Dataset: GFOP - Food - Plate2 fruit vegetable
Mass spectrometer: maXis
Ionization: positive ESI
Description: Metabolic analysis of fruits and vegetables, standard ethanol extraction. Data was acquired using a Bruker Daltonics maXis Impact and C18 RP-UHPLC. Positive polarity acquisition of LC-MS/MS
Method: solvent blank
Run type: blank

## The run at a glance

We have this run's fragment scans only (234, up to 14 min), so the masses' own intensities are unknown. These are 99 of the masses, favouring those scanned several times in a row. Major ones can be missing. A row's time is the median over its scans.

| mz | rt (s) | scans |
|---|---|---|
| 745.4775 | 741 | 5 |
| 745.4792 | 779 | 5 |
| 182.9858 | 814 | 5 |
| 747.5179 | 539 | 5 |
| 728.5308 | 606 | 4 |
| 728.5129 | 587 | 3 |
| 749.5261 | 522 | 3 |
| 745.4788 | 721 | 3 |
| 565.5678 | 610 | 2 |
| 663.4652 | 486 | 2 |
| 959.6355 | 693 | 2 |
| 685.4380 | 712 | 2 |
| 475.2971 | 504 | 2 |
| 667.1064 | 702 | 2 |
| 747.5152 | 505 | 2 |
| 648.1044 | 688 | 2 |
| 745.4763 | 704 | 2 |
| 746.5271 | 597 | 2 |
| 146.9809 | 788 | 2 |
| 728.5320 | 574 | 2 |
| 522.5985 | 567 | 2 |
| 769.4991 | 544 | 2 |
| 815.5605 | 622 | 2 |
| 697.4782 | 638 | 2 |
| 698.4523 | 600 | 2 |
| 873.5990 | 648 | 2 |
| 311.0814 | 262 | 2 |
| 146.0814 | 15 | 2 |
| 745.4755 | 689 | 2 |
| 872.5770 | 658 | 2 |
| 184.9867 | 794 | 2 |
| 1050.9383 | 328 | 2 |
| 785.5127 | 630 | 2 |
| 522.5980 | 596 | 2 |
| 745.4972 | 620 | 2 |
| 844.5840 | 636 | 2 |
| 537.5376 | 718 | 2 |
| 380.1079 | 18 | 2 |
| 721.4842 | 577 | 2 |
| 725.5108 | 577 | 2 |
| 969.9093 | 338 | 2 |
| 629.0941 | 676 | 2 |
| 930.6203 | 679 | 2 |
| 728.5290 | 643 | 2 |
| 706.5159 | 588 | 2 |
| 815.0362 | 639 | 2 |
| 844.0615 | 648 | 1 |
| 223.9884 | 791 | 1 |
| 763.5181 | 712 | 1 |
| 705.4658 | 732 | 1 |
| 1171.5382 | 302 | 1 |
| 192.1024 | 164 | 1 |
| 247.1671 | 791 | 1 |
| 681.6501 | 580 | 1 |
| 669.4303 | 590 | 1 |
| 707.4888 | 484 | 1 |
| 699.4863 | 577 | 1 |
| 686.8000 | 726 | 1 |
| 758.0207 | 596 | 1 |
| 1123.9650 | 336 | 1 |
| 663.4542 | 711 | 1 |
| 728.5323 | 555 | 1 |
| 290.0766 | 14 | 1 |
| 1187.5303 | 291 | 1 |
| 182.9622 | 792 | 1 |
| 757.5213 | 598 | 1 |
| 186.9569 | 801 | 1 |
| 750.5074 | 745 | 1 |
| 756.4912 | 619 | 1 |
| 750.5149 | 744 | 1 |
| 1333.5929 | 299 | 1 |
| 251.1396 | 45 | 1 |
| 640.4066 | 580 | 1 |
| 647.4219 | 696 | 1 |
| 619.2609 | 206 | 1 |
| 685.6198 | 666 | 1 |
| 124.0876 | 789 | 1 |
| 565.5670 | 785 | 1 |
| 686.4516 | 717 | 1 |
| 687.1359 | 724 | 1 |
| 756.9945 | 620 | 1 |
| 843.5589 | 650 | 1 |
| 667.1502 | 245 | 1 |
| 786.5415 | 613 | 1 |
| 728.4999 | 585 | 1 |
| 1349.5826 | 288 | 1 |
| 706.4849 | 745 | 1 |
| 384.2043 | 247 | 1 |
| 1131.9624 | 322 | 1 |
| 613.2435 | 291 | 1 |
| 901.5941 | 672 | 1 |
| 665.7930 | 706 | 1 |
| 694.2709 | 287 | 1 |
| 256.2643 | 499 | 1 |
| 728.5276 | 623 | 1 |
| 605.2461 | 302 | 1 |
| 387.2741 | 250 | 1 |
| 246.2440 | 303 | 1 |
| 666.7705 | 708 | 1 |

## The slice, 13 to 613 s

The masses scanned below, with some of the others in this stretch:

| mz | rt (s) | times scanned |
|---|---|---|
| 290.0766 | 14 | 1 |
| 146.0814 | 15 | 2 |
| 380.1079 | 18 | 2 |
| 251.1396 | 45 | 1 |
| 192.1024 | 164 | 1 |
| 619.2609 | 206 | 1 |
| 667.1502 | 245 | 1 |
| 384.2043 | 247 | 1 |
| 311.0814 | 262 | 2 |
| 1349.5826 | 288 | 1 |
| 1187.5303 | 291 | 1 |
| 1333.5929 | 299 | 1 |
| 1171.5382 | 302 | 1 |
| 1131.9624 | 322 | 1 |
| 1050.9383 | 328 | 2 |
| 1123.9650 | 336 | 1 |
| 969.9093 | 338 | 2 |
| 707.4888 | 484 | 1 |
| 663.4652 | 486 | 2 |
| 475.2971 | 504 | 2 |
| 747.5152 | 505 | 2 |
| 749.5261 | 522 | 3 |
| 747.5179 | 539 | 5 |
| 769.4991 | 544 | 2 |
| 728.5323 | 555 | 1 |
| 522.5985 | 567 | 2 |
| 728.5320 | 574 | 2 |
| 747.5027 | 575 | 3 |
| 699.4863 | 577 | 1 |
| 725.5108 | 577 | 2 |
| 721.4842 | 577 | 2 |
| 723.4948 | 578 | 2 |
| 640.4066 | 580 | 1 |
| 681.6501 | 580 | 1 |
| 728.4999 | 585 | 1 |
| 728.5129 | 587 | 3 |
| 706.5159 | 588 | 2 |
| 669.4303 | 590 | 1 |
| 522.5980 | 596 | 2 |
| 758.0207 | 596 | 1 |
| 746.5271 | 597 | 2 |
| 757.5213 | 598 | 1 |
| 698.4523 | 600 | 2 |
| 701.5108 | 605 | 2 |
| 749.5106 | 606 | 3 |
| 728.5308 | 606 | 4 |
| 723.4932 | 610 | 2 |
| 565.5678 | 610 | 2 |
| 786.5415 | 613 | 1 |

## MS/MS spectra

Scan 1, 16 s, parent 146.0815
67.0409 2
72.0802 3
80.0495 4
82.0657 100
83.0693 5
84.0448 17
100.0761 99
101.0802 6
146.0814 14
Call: Likely formula C6H11NO3 ([M+H]+, ion C6H12NO3+). Confidence 0.99. Class: Carboxylic acids and derivatives.
Chance of each structure for C6H11NO3 [M+H]+:
- CN1CC(O)CC1C(=O)O 30%
- O=C(O)C1CCC(O)CN1 9%
- not listed 61%
Assigned peaks:
- 146.0814 precursor
- 100.0761 C5H10NO+ (CH2O2 lost)
- 84.0448 C4H6NO+ (C2H6O2 lost)
- 82.0657 C5H8N+ (CH2O2 + H2O lost)

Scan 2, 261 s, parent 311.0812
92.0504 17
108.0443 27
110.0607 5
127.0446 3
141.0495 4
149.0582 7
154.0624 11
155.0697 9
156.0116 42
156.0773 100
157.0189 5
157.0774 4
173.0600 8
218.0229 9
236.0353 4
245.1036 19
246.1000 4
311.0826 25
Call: Neutral formula C12H14N4O4S ([M+H]+); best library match Sulfadimethoxine, SMILES COc1cc(NS(=O)(=O)c2ccc(N)cc2)nc(OC)n1. Could also be Sulfadoxine (COc1ncnc(NS(=O)(=O)c2ccc(N)cc2)c1OC). (Benzenoids > Benzene and substituted derivatives).
Assigned peaks:
- 311.0826 precursor
- 245.1036 C12H13N4O2+ (H2O2S lost)
- 218.0229 C6H8N3O4S+ (C6H7N lost)
- 156.0773 C6H10N3O2+ (C6H5NO2S lost)
- 156.0116 C6H6NO2S+ (C6H9N3O2 lost)
- 155.0697 C8H11O3+ (C4H4N4OS lost)
- 154.0624 C8H10O3+•
- 110.0607 C6H8NO+
- 108.0443 C6H6NO+
- 92.0504 C6H6N+

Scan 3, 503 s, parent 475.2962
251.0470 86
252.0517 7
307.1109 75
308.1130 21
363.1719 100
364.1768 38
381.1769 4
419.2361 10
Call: Likely formula C28H43O4P ([M+H]+, ion C28H44O4P+). Confidence 0.90.
Assigned peaks:
- 419.2361 C24H36O4P+ (C4H8 lost)
- 363.1719 C20H28O4P+ (C8H16 lost)
- 307.1109 C16H20O4P+ (C12H24 lost)
- 251.0470 C12H12O4P+

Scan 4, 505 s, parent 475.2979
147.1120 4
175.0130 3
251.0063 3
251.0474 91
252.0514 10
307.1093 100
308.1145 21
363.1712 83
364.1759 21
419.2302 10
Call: Likely formula C28H43O4P ([M+H]+, ion C28H44O4P+). Confidence 0.90. Class: Organic phosphoric acids and derivatives.
Assigned peaks:
- 363.1712 C20H28O4P+ (C8H16 lost)
- 307.1093 C16H20O4P+ (C12H24 lost)
- 251.0474 C12H12O4P+

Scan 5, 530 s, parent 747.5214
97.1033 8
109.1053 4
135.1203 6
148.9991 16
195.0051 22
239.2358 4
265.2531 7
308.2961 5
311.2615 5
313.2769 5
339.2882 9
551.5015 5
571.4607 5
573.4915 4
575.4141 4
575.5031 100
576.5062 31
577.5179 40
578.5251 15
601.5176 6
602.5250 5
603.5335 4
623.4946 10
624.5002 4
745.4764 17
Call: Likely formula C40H75O10P ([M+H]+, ion C40H76O10P+). Confidence 0.95. Class: Glycerophospholipids.
Assigned peaks:
- 601.5176 C39H69O4+
- 577.5179 C37H69O4+ (C3H7O6P lost)
- 575.5031 C37H67O4+ (C3H9O6P lost)
- 551.5015 C35H67O4+ (C5H9O6P lost)
- 339.2882 C21H39O3+
- 265.2531 C18H33O+
- 239.2358 C16H31O+
- 195.0051 C5H8O6P+
- 148.9991 C4H6O4P+

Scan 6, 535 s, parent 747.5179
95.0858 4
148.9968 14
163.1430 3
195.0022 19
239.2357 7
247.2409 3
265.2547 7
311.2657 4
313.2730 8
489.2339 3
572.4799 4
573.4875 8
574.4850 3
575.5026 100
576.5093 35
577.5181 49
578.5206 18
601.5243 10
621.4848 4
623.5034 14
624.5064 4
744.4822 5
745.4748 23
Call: Likely formula C40H75O10P ([M+H]+, ion C40H76O10P+). Confidence 0.95. Class: Glycerophospholipids.
Assigned peaks:
- 623.5034 C34H72O7P+ (C6H4O3 lost)
- 577.5181 C37H69O4+ (C3H7O6P lost)
- 576.5093 C37H68O4+•
- 575.5026 C37H67O4+ (C3H9O6P lost)
- 573.4875 C37H65O4+
- 313.2730 C19H37O3+
- 239.2357 C16H31O+
- 95.0858 C7H11+

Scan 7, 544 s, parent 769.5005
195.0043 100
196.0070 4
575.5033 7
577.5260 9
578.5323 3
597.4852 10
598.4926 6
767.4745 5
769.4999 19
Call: Best ion formula, uncertain: C40H75NaO10P+.

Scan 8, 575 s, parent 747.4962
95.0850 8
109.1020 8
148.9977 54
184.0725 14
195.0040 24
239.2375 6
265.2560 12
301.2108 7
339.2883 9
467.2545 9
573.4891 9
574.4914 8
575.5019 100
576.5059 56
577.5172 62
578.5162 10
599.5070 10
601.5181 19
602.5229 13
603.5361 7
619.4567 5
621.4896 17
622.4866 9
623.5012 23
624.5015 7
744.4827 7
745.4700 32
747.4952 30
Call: Small ions: 109.1020 C8H13+, 95.0850 C7H11+. No confident formula. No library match.

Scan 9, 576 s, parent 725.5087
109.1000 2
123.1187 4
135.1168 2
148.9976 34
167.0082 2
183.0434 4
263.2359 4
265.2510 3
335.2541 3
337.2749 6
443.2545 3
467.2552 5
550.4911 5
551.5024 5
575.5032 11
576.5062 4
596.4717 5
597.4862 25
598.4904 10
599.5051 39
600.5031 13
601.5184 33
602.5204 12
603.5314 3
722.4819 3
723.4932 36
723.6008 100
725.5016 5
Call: Best ion formula, uncertain: C41H74O8P+. A better scan would help confirm this.

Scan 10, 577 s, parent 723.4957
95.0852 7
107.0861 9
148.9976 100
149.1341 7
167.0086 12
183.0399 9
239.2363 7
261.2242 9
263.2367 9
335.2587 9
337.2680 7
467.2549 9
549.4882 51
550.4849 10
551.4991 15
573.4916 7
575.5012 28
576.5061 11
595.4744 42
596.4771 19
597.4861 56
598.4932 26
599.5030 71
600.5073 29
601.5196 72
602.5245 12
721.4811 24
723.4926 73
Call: Tentatively 1-palmitoyl-2-linoleoyl-glycero-3-phosphoethanol, CCCCCC=CCC=CCCCCCCCC(=O)OC(COC(=O)CCCCCCCCCCCCCCC)COP(=O)(O)OCC or a related isomer (C39H73O8P, [M+Na]+). Confidence 0.59. Class: Glycerophospholipids. Another ion of the same compound would help confirm this.
Assigned peaks:
- 723.4926 precursor
- 601.5196 C37H70NaO4+ (C2H3O4P lost)
- 599.5030 C37H68NaO4+ (C2H5O4P lost)
- 598.4932 C37H67NaO4+•
- 551.4991 C33H68NaO4+ (C6H5O4P lost)
- 467.2549 C23H41NaO6P+
- 335.2587 C21H35O3+
- 263.2367 C18H31O+
- 239.2363 C16H31O+
- 167.0086 C2H9NaO5P+
- 148.9976 C2H7NaO4P+
- 107.0861 C8H11+
- 95.0852 C7H11+

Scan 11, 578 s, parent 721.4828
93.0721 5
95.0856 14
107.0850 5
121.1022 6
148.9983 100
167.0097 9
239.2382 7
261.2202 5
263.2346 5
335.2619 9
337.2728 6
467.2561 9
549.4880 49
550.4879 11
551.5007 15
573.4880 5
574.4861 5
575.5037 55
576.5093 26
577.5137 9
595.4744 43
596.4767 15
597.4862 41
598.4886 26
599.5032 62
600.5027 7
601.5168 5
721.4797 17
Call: [M+Na]+ of C39H71O8P: CCC=CCC=CCC=CCCCCCCCC(=O)OC(COC(=O)CCCCCCCCCCCCCCC)COP(=O)(O)OCC, or an isomer much like it. Confidence 0.91.
Chance of each structure for C39H71O8P [M+Na]+:
- CCC=CCC=CCC=CCCCCCCCC(=O)OC(COC(=O)CCCCCCCCCCCCCCC)COP(=O)(O)OCC 27%
- CCCC=CCC=CCCCCCCCC(=O)OC(COC(=O)CCCCCCCC=CCCCCCCCC)COP(=O)(O)OCC 4%
- CCC=CCC=CCC=CCCCCCCCCCC(=O)OC(COC(=O)CCCCCCCCCCCCC)COP(=O)(O)OCC 3%
- not listed 66%
Assigned peaks:
- 721.4797 precursor
- 601.5168 C37H70NaO4+ (C2HO4P lost)
- 599.5032 C37H68NaO4+ (C2H3O4P lost)
- 597.4862 C37H66NaO4+ (C2H5O4P lost)
- 263.2346 C16H32NaO+
- 239.2382 C16H31O+
- 148.9983 C2H7NaO4P+
- 121.1022 C9H13+
- 107.0850 C8H11+
- 95.0856 C7H11+

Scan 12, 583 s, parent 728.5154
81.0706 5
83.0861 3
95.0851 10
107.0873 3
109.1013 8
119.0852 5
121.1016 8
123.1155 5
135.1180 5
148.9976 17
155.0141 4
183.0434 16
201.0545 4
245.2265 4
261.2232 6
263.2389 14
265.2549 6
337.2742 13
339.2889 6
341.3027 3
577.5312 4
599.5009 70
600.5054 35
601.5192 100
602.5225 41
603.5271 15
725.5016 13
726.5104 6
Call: Small ions: 121.1016 C9H13+, 109.1013 C8H13+, 95.0851 C7H11+, 81.0706 C6H9+. No confident formula. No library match.

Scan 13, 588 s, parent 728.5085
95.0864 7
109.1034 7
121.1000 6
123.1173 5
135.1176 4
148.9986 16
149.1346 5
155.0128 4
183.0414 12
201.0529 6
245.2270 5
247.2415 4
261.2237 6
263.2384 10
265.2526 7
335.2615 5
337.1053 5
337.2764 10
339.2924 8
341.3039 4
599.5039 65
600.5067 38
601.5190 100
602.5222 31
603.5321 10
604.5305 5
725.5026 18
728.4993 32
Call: Small ions: 123.1173 C9H15+, 95.0864 C7H11+. No confident formula. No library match.

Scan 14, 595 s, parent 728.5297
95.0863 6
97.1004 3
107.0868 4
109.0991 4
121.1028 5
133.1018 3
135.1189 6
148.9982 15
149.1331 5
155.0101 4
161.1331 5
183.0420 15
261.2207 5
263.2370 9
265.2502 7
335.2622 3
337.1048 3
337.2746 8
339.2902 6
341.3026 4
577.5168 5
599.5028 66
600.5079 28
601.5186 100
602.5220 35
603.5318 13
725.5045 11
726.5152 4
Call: Small ions: 149.1331 C11H17+, 95.0863 C7H11+. No confident formula. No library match.

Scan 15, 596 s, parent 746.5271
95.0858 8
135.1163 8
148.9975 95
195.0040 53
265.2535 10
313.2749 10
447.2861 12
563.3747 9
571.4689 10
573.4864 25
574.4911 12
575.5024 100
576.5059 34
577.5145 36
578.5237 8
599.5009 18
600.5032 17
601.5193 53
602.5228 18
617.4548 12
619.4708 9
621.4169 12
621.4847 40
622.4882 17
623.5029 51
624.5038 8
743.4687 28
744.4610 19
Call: Best ion formula, uncertain: C36H76NO14+. The call may need more than this one scan.

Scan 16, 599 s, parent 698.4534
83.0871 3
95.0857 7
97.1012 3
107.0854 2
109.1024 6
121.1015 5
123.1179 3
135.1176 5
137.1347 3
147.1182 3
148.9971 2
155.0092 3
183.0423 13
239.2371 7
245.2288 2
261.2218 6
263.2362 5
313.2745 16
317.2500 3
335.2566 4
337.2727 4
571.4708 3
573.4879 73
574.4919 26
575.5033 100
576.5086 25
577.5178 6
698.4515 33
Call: Small ions: 121.1015 C9H13+, 95.0857 C7H11+. No confident formula. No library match.

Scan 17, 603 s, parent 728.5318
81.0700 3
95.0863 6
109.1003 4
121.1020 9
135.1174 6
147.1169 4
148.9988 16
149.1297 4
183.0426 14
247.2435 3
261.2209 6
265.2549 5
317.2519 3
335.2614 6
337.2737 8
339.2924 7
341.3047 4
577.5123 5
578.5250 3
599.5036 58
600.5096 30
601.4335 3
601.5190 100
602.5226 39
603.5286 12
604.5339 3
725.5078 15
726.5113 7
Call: Small ions: 135.1174 C10H15+, 121.1020 C9H13+, 95.0863 C7H11+. No confident formula. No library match.

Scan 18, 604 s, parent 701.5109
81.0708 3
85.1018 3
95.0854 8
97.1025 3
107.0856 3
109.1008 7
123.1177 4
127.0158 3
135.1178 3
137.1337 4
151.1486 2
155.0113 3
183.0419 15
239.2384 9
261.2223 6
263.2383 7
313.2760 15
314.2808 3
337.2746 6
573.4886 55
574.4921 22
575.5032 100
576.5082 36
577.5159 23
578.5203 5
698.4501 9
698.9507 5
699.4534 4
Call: Tentatively 1-palmitoyl-2-linoleoyl-glycero-3-phosphoethanol, CCCCCC=CCC=CCCCCCCCC(=O)OC(COC(=O)CCCCCCCCCCCCCCC)COP(=O)(O)OCC or a related isomer (C39H73O8P, [M+H]+). Confidence 0.55.
Assigned peaks:
- 577.5159 C37H69O4+ (C2H5O4P lost)
- 575.5032 C37H67O4+ (C2H7O4P lost)
- 573.4886 C37H65O4+
- 337.2746 C21H37O3+
- 263.2383 C18H31O+
- 261.2223 C18H29O+
- 239.2384 C16H31O+
- 183.0419 C5H12O5P+
- 123.1177 C9H15+
- 109.1008 C8H13+
- 95.0854 C7H11+

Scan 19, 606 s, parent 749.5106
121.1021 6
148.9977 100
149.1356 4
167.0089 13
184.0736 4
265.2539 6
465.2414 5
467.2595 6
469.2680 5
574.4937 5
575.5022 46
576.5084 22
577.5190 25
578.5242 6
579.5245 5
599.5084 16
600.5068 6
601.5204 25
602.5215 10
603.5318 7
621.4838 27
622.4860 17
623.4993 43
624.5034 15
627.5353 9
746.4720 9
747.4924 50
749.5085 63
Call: Likely formula C41H75O8P ([M+Na]+, ion C41H75NaO8P+). Confidence 0.94.
Assigned peaks:
- 749.5085 precursor
- 627.5353 C39H72NaO4+ (C2H3O4P lost)
- 469.2680 C23H43NaO6P+
- 265.2539 C18H33O+
- 167.0089 C2H9NaO5P+
- 148.9977 C2H7NaO4P+
- 121.1021 C9H13+

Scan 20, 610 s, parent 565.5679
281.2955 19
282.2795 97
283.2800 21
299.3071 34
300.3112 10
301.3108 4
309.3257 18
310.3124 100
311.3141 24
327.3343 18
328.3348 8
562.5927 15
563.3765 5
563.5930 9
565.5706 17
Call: Tentatively N-[2-(hexadecanoylamino)ethyl]octadecanamide, CCCCCCCCCCCCCCCCCC(=O)NCCNC(=O)CCCCCCCCCCCCCCC or a related isomer (C36H72N2O2, [M+H]+). Confidence 0.52. Class: Fatty Acyls.
Chance of each structure for C36H72N2O2 [M+H]+:
- N-[2-(hexadecanoylamino)ethyl]octadecanamide, CCCCCCCCCCCCCCCCCC(=O)NCCNC(=O)CCCCCCCCCCCCCCC 42%
- not listed 58%
Assigned peaks:
- 565.5706 precursor
- 310.3124 C20H40NO+
- 309.3257 C20H41N2+
- 299.3071 C18H39N2O+
- 282.2795 C18H36NO+
- 281.2955 C18H37N2+

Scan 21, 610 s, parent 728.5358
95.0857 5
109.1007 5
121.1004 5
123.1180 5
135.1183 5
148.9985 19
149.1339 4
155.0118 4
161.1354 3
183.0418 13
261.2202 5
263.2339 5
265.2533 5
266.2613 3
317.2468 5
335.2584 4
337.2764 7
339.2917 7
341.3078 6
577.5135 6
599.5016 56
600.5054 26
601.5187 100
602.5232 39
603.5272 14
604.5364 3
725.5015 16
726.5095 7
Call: Small ions: 121.1004 C9H13+, 109.1007 C8H13+. No confident formula. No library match.

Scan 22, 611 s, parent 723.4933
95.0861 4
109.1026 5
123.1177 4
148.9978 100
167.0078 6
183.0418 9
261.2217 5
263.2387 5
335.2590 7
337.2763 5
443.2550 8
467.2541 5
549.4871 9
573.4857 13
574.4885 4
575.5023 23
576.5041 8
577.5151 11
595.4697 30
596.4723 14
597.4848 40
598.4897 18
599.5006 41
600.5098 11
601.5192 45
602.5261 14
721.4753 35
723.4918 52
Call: The ion is C41H72O8P+. A better scan would help confirm this.

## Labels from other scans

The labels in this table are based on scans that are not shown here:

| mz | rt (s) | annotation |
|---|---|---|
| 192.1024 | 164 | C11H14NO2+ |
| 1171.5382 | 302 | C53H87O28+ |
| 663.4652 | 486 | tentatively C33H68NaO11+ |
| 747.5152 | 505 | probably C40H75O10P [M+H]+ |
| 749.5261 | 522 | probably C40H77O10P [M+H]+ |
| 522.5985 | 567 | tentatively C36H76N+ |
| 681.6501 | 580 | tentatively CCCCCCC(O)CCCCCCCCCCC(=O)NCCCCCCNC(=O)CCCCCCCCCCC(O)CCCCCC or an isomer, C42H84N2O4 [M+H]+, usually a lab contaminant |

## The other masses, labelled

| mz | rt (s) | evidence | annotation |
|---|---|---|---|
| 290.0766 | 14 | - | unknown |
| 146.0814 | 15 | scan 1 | probably C6H11NO3 [M+H]+ |
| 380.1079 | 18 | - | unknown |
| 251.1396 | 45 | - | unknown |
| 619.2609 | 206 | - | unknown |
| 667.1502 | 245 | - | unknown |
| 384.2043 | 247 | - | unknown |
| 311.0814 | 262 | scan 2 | putatively Sulfadimethoxine or an isomer, C12H14N4O4S [M+H]+, often an added standard |
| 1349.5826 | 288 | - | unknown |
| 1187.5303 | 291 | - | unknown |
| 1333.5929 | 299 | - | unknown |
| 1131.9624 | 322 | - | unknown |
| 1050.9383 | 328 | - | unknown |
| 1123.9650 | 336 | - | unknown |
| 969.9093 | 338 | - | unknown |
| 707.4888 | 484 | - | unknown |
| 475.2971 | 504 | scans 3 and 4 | probably C28H43O4P [M+H]+ |
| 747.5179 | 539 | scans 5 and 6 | probably C40H75O10P [M+H]+ |
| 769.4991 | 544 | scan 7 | tentatively C40H75NaO10P+ |
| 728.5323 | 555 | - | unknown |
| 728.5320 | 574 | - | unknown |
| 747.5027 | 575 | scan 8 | unknown |
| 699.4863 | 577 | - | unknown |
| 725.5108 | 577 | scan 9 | tentatively C41H74O8P+ |
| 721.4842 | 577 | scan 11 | CCC=CCC=CCC=CCCCCCCCC(=O)OC(COC(=O)CCCCCCCCCCCCCCC)COP(=O)(O)OCC or an isomer, C39H71O8P [M+Na]+ |
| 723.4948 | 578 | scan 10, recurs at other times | tentatively 1-palmitoyl-2-linoleoyl-glycero-3-phosphoethanol or an isomer, C39H73O8P [M+Na]+ (perhaps background, or a peak's tail) |
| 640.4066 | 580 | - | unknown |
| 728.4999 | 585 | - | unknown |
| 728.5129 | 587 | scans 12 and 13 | unknown |
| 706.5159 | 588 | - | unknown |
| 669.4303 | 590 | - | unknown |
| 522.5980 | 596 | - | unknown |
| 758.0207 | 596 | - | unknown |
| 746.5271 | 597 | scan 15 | tentatively C36H76NO14+ |
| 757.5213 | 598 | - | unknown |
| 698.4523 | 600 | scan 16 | unknown |
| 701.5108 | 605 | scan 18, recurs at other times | tentatively 1-palmitoyl-2-linoleoyl-glycero-3-phosphoethanol or an isomer, C39H73O8P [M+H]+ (perhaps background, or a peak's tail) |
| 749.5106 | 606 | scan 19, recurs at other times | probably C41H75O8P [M+Na]+ (perhaps background, or a peak's tail) |
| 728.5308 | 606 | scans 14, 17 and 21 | unknown |
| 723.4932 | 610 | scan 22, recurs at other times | probably C41H72O8P+ (perhaps background, or a peak's tail) |
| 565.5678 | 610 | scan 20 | tentatively N-[2-(hexadecanoylamino)ethyl]octadecanamide or an isomer, C36H72N2O2 [M+H]+, usually a lab contaminant |
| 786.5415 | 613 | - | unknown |